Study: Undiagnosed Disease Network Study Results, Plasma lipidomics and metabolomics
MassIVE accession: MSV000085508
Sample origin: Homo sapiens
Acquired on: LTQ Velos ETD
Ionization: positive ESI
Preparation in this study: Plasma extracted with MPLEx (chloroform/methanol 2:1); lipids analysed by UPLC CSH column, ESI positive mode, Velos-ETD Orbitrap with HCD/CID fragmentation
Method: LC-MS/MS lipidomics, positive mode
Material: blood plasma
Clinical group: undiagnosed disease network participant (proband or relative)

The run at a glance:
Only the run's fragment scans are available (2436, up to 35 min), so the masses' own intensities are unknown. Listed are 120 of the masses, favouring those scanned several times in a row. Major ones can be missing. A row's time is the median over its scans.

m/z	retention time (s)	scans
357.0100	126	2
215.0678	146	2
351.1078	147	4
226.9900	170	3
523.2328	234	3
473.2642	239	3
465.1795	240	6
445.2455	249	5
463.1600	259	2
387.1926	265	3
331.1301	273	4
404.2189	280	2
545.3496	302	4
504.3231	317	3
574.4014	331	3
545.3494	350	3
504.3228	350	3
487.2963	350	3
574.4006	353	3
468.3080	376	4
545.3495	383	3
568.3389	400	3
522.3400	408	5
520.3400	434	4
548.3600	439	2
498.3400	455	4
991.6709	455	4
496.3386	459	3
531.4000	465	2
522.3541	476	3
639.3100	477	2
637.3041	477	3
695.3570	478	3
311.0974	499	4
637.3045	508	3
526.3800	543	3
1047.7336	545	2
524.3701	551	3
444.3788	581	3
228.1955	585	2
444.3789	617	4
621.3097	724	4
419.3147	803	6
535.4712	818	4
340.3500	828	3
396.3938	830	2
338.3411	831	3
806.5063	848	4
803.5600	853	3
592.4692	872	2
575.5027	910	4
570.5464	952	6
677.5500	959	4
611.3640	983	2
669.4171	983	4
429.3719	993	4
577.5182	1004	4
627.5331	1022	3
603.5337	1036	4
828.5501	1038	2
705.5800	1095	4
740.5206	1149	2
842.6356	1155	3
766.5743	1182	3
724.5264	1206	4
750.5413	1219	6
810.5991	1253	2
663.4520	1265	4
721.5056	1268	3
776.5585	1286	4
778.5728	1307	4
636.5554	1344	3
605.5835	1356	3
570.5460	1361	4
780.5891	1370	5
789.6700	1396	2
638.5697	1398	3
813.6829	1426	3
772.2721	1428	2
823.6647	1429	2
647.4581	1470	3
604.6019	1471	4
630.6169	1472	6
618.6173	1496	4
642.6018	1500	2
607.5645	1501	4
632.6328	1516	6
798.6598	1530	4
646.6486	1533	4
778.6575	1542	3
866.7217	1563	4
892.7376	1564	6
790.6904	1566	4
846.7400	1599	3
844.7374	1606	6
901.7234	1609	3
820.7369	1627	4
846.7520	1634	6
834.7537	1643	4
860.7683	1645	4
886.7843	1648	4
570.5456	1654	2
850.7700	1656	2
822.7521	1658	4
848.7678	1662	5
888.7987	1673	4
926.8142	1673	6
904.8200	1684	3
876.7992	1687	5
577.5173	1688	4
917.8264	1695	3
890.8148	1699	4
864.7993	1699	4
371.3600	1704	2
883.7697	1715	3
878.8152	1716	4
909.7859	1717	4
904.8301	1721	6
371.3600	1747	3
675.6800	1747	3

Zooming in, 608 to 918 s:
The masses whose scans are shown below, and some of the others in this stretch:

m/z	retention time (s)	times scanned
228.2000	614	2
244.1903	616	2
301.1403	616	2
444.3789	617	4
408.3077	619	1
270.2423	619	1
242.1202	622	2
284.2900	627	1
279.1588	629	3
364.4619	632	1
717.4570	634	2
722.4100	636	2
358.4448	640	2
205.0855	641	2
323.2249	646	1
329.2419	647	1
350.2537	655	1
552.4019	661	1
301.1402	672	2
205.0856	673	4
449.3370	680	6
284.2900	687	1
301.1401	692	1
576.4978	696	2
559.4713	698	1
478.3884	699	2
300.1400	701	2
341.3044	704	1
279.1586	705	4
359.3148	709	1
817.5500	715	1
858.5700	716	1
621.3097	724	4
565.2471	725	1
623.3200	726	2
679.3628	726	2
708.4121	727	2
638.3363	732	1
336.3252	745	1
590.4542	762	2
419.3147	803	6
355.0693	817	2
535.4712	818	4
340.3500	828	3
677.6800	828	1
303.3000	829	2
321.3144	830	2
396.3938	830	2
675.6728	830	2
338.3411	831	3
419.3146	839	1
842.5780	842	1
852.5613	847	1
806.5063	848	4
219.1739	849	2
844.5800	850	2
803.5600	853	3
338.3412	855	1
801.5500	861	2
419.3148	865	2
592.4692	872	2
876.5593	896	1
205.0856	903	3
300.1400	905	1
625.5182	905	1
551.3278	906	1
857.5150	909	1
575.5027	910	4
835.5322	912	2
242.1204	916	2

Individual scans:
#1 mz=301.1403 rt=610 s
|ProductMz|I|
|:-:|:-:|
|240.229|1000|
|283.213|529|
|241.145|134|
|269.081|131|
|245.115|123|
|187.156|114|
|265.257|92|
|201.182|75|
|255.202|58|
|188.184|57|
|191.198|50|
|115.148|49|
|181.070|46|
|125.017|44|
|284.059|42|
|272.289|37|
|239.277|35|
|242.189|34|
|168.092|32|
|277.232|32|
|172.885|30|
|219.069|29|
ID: Ion formula C16H22NaO4+; adduct and structure open. This ion alone may not settle the call.

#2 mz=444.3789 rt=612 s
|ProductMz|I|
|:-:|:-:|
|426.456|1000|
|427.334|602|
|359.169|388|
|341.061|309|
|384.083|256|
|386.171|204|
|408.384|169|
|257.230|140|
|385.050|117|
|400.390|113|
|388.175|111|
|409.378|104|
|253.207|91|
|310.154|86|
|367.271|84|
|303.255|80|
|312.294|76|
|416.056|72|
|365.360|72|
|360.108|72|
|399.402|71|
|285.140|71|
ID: Likely siloxane background ion. This scan alone may not settle the call. Confidence 0.93.

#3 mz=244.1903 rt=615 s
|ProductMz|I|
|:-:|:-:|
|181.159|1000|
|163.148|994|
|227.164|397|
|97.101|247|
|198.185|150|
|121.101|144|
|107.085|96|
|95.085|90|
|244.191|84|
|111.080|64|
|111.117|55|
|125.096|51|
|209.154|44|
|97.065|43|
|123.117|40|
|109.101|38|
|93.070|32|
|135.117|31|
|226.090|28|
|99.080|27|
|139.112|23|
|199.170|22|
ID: Ion formula C13H26NO3+; adduct and structure open. Confidence 1.00.
Peak formulas, by exact mass:
- m/z 95.085 C7H11+ (loss of C6H15NO3)
- m/z 97.065 C6H9O+ (loss of C7H17NO2)
- m/z 97.101 C7H13+ (loss of C6H13NO3)
- m/z 107.085 C8H11+
- m/z 111.080 C7H11O+ (loss of C6H15NO2)
- m/z 111.117 C8H15+ (loss of C5H11NO3)
- m/z 121.101 C9H13+
- m/z 125.096 C8H13O+ (loss of C5H13NO2)
- m/z 163.148 C12H19+
- m/z 181.159 C12H21O+ (loss of CH5NO2)
- m/z 198.185 C12H24NO+ (loss of CH2O2)
- m/z 209.154 C13H21O2+ (loss of H2O + NH3)
- m/z 227.164 C13H23O3+ (loss of NH3)
- m/z 244.191 C13H26NO3+ (precursor)

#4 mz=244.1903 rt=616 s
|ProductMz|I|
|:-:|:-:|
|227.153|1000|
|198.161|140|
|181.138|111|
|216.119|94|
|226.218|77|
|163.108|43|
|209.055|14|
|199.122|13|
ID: Ion formula C13H26NO3+; adduct and structure open. This scan alone may not settle the call.

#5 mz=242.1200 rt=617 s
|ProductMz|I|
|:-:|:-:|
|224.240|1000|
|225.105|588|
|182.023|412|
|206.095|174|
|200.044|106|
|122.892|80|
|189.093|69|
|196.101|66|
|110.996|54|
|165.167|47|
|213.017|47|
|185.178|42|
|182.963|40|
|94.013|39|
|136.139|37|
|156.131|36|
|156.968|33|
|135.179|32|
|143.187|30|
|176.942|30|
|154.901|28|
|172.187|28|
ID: Ion formula probably C12H20NO2S+. This scan alone may not settle the call. Some main peaks are unassigned, so the spectrum may be mixed.

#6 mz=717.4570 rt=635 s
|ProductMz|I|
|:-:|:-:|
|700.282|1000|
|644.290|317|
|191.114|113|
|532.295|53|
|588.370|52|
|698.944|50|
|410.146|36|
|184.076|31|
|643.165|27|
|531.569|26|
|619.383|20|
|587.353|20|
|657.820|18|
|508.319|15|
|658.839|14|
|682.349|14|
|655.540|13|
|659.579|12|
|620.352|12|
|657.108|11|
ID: Ion formula probably C42H61N4O6+. This scan alone may not settle the call. Some main peaks are unassigned, so the spectrum may be mixed.

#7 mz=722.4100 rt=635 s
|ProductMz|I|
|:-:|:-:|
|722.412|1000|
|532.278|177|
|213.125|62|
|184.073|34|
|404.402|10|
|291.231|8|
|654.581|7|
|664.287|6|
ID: [M+Na]+ of C42H57N3O6; best candidate, uncertain: Antioxidant TH-1790, Cc1cc(C(C)(C)C)c(O)c(C)c1Cn1c(=O)n(Cc2c(C)cc(C(C)(C)C)c(O)c2C)c(=O)n(Cc2c(C)cc(C(C)(C)C)c(O)c2C)c1=O. Confidence 0.50. Class: Benzene and substituted derivatives. This scan alone may not settle the call.
Peak formulas, by exact mass:
- m/z 213.125 C13H18NaO+
- m/z 291.231 C19H31O2+
- m/z 722.412 C42H57N3NaO6+ (precursor)
Structure candidates for C42H57N3O6 [M+Na]+, most likely first:
- 0.50 Antioxidant TH-1790, Cc1cc(C(C)(C)C)c(O)c(C)c1Cn1c(=O)n(Cc2c(C)cc(C(C)(C)C)c(O)c2C)c(=O)n(Cc2c(C)cc(C(C)(C)C)c(O)c2C)c1=O
- 0.03 CCc1cc(Cn2c(=O)n(Cc3cc(CC)c(O)c(C(C)(C)C)c3)c(=O)n(Cc3cc(CC)c(O)c(C(C)(C)C)c3)c2=O)cc(C(C)(C)C)c1O
- 0.03 CC(C)c1cc(Cn2c(=O)n(Cc3cc(C(C)C)c(O)c(C(C)C)c3)c(=O)n(Cc3cc(C(C)C)c(O)c(C(C)C)c3)c2=O)cc(C(C)C)c1O
- 0.44 something else

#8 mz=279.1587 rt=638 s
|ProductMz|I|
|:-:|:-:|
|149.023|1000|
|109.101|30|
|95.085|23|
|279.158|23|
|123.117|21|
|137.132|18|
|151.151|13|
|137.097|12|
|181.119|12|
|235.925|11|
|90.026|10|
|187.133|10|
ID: [M+H]+ of C16H22O4; a weak lead is Dibutyl phthalate, CCCCOC(=O)c1ccccc1C(=O)OCCCC or something close to it. Confidence 0.52. Class: Benzene and substituted derivatives.
Peak formulas, by exact mass:
- m/z 149.023 C8H5O3+ (loss of C8H18O)
- m/z 279.158 C16H23O4+ (precursor)

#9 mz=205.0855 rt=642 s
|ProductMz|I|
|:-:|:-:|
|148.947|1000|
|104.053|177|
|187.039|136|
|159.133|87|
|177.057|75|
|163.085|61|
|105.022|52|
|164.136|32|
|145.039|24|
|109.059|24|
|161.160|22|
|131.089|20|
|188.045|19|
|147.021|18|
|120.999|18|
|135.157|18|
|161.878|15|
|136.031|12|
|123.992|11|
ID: Ion formula probably C12H13O3+. This scan alone may not settle the call. Some main peaks are unassigned, so the spectrum may be mixed.

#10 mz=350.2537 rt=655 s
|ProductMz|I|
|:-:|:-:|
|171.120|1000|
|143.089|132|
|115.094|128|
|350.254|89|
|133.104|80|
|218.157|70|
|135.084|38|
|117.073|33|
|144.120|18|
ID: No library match. Ranked ion formulas (unconfirmed): C18H40NOS2+ 0.19.

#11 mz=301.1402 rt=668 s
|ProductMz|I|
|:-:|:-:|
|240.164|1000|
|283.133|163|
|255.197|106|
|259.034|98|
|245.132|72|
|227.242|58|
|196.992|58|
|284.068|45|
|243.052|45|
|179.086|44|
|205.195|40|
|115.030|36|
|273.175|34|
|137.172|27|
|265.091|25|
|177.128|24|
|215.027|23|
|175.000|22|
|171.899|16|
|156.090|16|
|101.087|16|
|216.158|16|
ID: Ion formula C16H22NaO4+; adduct and structure open. This ion alone may not settle the call.

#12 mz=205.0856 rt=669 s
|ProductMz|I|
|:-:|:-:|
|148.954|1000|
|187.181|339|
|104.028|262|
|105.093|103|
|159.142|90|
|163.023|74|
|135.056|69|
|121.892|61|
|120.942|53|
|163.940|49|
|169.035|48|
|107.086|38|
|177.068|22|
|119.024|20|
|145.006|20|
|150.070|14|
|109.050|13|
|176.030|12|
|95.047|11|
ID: Ion formula probably C12H13O3+. This scan alone may not settle the call. Some main peaks are unassigned, so the spectrum may be mixed.

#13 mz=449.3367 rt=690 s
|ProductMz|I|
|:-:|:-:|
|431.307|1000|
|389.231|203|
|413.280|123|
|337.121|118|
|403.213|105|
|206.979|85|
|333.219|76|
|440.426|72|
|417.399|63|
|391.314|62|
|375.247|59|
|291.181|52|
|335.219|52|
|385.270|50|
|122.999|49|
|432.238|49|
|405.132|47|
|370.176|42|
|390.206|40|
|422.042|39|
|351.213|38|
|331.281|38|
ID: Ion formula probably C26H45N2O4+. This scan alone may not settle the call.

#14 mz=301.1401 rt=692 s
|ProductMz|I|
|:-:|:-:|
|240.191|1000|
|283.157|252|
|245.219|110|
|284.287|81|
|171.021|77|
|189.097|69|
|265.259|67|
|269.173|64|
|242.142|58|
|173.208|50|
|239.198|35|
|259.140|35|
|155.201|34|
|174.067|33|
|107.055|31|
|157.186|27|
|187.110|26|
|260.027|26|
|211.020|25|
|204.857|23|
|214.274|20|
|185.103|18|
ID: Ion formula probably C16H22NaO4+. This scan alone may not settle the call.

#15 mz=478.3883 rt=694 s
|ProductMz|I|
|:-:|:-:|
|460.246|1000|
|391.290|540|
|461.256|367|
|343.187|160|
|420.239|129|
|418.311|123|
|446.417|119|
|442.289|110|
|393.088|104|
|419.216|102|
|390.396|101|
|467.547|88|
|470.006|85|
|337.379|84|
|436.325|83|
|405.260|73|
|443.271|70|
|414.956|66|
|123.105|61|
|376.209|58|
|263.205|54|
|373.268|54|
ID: Ion formula probably C29H52NO4+. Some main peaks are unassigned, so the spectrum may be mixed.

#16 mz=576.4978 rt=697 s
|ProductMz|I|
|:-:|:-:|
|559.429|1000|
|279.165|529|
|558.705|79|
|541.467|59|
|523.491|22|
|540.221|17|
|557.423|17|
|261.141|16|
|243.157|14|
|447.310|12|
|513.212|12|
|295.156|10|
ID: Ion formula C36H66NO4+; adduct and structure open. This scan alone may not settle the call. Some main peaks are unassigned, so the spectrum may be mixed.

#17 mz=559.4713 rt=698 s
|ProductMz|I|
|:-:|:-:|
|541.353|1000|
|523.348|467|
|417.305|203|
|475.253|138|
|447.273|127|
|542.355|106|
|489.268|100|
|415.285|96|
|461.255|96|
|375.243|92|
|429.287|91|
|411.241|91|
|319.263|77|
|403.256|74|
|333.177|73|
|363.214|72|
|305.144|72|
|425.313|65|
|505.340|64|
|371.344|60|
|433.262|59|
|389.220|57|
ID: Ion formula probably C36H63O4+. This scan alone may not settle the call. Some main peaks are unassigned, so the spectrum may be mixed.

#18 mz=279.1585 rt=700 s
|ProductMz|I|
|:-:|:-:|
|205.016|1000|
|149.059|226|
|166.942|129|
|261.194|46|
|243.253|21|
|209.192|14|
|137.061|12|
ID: Ion formula probably C16H23O4+. Some main peaks are unassigned, so the spectrum may be mixed.

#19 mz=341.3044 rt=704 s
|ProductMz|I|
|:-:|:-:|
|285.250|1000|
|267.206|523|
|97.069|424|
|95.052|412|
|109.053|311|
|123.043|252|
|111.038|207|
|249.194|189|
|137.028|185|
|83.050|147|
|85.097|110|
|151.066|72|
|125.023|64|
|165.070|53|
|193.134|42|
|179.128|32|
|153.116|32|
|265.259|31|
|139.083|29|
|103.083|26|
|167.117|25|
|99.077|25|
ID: Ion formula probably C21H41O3+. This scan alone may not settle the call. Some main peaks are unassigned, so the spectrum may be mixed.

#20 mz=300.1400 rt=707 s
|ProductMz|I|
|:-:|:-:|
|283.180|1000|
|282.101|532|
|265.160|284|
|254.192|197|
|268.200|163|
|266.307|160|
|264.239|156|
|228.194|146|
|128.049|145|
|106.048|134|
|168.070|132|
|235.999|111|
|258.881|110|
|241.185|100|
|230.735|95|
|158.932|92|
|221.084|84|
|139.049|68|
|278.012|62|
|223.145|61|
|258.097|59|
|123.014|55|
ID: Ion formula probably C10H18N7O4+. This scan alone may not settle the call.

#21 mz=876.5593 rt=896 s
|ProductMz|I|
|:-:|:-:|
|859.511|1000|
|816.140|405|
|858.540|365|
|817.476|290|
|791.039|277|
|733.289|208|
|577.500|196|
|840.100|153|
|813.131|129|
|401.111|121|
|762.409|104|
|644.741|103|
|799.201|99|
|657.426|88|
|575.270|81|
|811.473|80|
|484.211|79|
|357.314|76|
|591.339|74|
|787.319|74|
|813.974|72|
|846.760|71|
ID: Ion formula probably C45H83NO13P+. This scan alone may not settle the call. Some main peaks are unassigned, so the spectrum may be mixed.

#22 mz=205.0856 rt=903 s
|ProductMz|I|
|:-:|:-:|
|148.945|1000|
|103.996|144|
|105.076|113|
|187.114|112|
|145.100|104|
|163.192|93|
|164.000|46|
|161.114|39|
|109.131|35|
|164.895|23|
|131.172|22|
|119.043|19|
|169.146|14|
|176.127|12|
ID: Ion formula probably C12H13O3+. This scan alone may not settle the call. Some main peaks are unassigned, so the spectrum may be mixed.

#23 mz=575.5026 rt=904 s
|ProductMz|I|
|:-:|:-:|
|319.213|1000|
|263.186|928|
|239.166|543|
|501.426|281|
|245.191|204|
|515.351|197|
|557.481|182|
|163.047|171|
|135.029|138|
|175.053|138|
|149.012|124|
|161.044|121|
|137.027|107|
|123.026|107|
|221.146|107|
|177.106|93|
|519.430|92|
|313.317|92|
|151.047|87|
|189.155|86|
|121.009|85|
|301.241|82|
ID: Ion formula C37H67O4+; adduct and structure open. This scan alone may not settle the call. Some main peaks are unassigned, so the spectrum may be mixed.

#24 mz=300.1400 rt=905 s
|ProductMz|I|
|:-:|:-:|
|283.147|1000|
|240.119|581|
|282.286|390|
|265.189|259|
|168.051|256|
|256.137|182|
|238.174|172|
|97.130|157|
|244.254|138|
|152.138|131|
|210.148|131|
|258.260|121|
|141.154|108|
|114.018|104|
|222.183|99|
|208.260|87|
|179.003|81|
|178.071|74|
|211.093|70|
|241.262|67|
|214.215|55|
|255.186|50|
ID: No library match. Formula: undetermined. Neutral losses: C2H4O2 to 240.119.

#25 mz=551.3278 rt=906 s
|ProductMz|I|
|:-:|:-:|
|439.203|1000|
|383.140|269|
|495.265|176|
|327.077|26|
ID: [M+H]+ of C34H47O4P; best candidate, uncertain: bis(2,4-ditert-butylphenyl) phenyl phosphate, CC(C)(C)c1ccc(OP(=O)(Oc2ccccc2)Oc2ccc(C(C)(C)C)cc2C(C)(C)C)c(C(C)(C)C)c1. Confidence 0.55. Class: Organic phosphoric acids and derivatives.
Peak formulas, by exact mass:
- m/z 383.140 C22H24O4P+ (loss of C12H24)
- m/z 439.203 C26H32O4P+ (loss of C8H16)
- m/z 495.265 C30H40O4P+ (loss of C4H8)
Structure candidates for C34H47O4P [M+H]+, most likely first:
- 0.55 bis(2,4-ditert-butylphenyl) phenyl phosphate, CC(C)(C)c1ccc(OP(=O)(Oc2ccccc2)Oc2ccc(C(C)(C)C)cc2C(C)(C)C)c(C(C)(C)C)c1
- 0.45 something else

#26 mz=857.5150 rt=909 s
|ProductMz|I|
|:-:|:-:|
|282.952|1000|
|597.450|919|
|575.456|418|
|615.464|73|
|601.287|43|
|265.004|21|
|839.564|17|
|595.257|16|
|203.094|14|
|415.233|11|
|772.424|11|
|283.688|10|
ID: Ion formula C43H79NaO13P+; adduct and structure open. Confidence 0.96. Class: Glycerophospholipids. This scan alone may not settle the call.

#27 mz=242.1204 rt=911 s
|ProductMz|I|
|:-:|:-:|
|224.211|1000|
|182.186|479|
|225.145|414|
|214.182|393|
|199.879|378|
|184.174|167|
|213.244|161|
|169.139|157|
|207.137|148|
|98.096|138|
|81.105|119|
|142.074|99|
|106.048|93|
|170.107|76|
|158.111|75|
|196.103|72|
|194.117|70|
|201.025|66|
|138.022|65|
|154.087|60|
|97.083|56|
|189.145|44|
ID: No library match. Formula: undetermined. Small ions: 154.087 C8H12NO2+, 98.096 C6H12N+.

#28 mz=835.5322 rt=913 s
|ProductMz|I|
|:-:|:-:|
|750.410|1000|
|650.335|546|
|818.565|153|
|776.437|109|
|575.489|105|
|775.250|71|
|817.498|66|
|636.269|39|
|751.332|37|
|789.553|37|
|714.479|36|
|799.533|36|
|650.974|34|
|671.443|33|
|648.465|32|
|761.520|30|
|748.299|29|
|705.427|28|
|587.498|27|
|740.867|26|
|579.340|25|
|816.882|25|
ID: Ion formula probably C48H76NaO10+. This scan alone may not settle the call. Some main peaks are unassigned, so the spectrum may be mixed.

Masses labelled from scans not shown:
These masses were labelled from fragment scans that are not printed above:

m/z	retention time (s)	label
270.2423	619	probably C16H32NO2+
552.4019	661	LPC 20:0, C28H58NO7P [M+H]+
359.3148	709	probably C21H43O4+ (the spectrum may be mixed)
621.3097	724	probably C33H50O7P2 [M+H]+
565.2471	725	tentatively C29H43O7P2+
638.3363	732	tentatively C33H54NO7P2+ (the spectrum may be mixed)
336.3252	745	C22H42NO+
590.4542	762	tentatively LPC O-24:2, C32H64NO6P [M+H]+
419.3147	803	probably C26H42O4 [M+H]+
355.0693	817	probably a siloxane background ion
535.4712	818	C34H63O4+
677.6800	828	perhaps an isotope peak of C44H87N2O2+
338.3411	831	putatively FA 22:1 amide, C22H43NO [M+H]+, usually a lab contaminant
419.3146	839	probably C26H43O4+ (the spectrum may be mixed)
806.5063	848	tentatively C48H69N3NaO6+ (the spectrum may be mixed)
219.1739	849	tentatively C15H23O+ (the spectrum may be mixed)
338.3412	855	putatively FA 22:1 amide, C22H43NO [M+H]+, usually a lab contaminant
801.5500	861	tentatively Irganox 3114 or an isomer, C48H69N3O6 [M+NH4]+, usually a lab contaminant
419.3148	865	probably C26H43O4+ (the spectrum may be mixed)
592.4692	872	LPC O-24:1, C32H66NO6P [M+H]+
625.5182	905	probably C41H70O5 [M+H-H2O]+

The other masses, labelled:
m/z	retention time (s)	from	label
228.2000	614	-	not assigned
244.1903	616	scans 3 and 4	C13H26NO3+
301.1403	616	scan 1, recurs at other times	probably C16H22NaO4+ (perhaps background, or a peak's tail)
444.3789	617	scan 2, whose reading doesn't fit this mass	not assigned
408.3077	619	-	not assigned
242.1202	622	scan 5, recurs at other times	tentatively C12H20NO2S+ (the spectrum may be mixed) (perhaps background, or a peak's tail)
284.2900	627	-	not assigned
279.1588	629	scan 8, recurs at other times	tentatively Dibutyl phthalate or an isomer, C16H22O4 [M+H]+, usually a lab contaminant (perhaps background, or a peak's tail)
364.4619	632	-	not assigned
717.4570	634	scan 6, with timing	probably [M+NH4]+ of the molecule that gives 722.4100 (tentatively Antioxidant TH-1790), usually a lab contaminant
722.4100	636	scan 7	tentatively Antioxidant TH-1790, C42H57N3O6 [M+Na]+, usually a lab contaminant
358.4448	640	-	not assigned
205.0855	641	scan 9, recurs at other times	tentatively C12H13O3+ (the spectrum may be mixed) (perhaps background, or a peak's tail)
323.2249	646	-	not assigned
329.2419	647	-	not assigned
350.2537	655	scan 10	not assigned
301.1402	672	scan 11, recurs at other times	probably C16H22NaO4+ (perhaps background, or a peak's tail)
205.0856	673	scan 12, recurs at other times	tentatively C12H13O3+ (the spectrum may be mixed) (perhaps background, or a peak's tail)
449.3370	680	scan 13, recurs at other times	tentatively C26H45N2O4+ (perhaps background, or a peak's tail)
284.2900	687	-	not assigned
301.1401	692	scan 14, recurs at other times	tentatively C16H22NaO4+ (perhaps background, or a peak's tail)
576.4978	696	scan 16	probably C36H66NO4+ (the spectrum may be mixed)
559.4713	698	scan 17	tentatively C36H63O4+ (the spectrum may be mixed)
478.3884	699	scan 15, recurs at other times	tentatively C29H52NO4+ (the spectrum may be mixed) (perhaps background, or a peak's tail)
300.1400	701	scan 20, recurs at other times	tentatively C10H18N7O4+ (perhaps background, or a peak's tail)
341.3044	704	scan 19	tentatively C21H41O3+ (the spectrum may be mixed)
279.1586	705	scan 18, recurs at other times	tentatively C16H23O4+ (the spectrum may be mixed) (perhaps background, or a peak's tail)
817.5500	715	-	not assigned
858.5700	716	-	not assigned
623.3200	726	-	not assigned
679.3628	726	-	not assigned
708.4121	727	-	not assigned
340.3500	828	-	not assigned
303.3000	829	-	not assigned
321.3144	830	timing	probably [M+H-NH3]+ of the molecule that gives 338.3411 (putatively FA 22:1 amide), usually a lab contaminant
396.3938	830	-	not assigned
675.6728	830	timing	probably [2M+H]+ of the molecule that gives 338.3411 (putatively FA 22:1 amide), usually a lab contaminant
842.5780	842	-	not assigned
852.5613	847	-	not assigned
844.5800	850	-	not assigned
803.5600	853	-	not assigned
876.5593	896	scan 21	tentatively C45H83NO13P+ (the spectrum may be mixed)
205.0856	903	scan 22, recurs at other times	tentatively C12H13O3+ (the spectrum may be mixed) (perhaps background, or a peak's tail)
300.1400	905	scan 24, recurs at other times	not assigned (perhaps background, or a peak's tail)
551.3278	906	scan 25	tentatively bis(2,4-ditert-butylphenyl) phenyl phosphate, C34H47O4P [M+H]+, usually a lab contaminant
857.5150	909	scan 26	probably C43H79NaO13P+
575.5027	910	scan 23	probably C37H67O4+ (the spectrum may be mixed)
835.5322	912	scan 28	tentatively C48H76NaO10+ (the spectrum may be mixed)
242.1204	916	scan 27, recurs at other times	not assigned (perhaps background, or a peak's tail)

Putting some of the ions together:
- At 636 s, 2 masses probably come from one molecule, tentatively Antioxidant TH-1790 (C42H57N3O6), usually a lab contaminant: 722.4100 [M+Na]+ and 717.4570 [M+NH4]+.
- At 831 s, 3 masses probably come from one molecule, putatively FA 22:1 amide (C22H43NO), usually a lab contaminant: 338.3411 [M+H]+, 675.6728 [2M+H]+ and 321.3144 [M+H-NH3]+.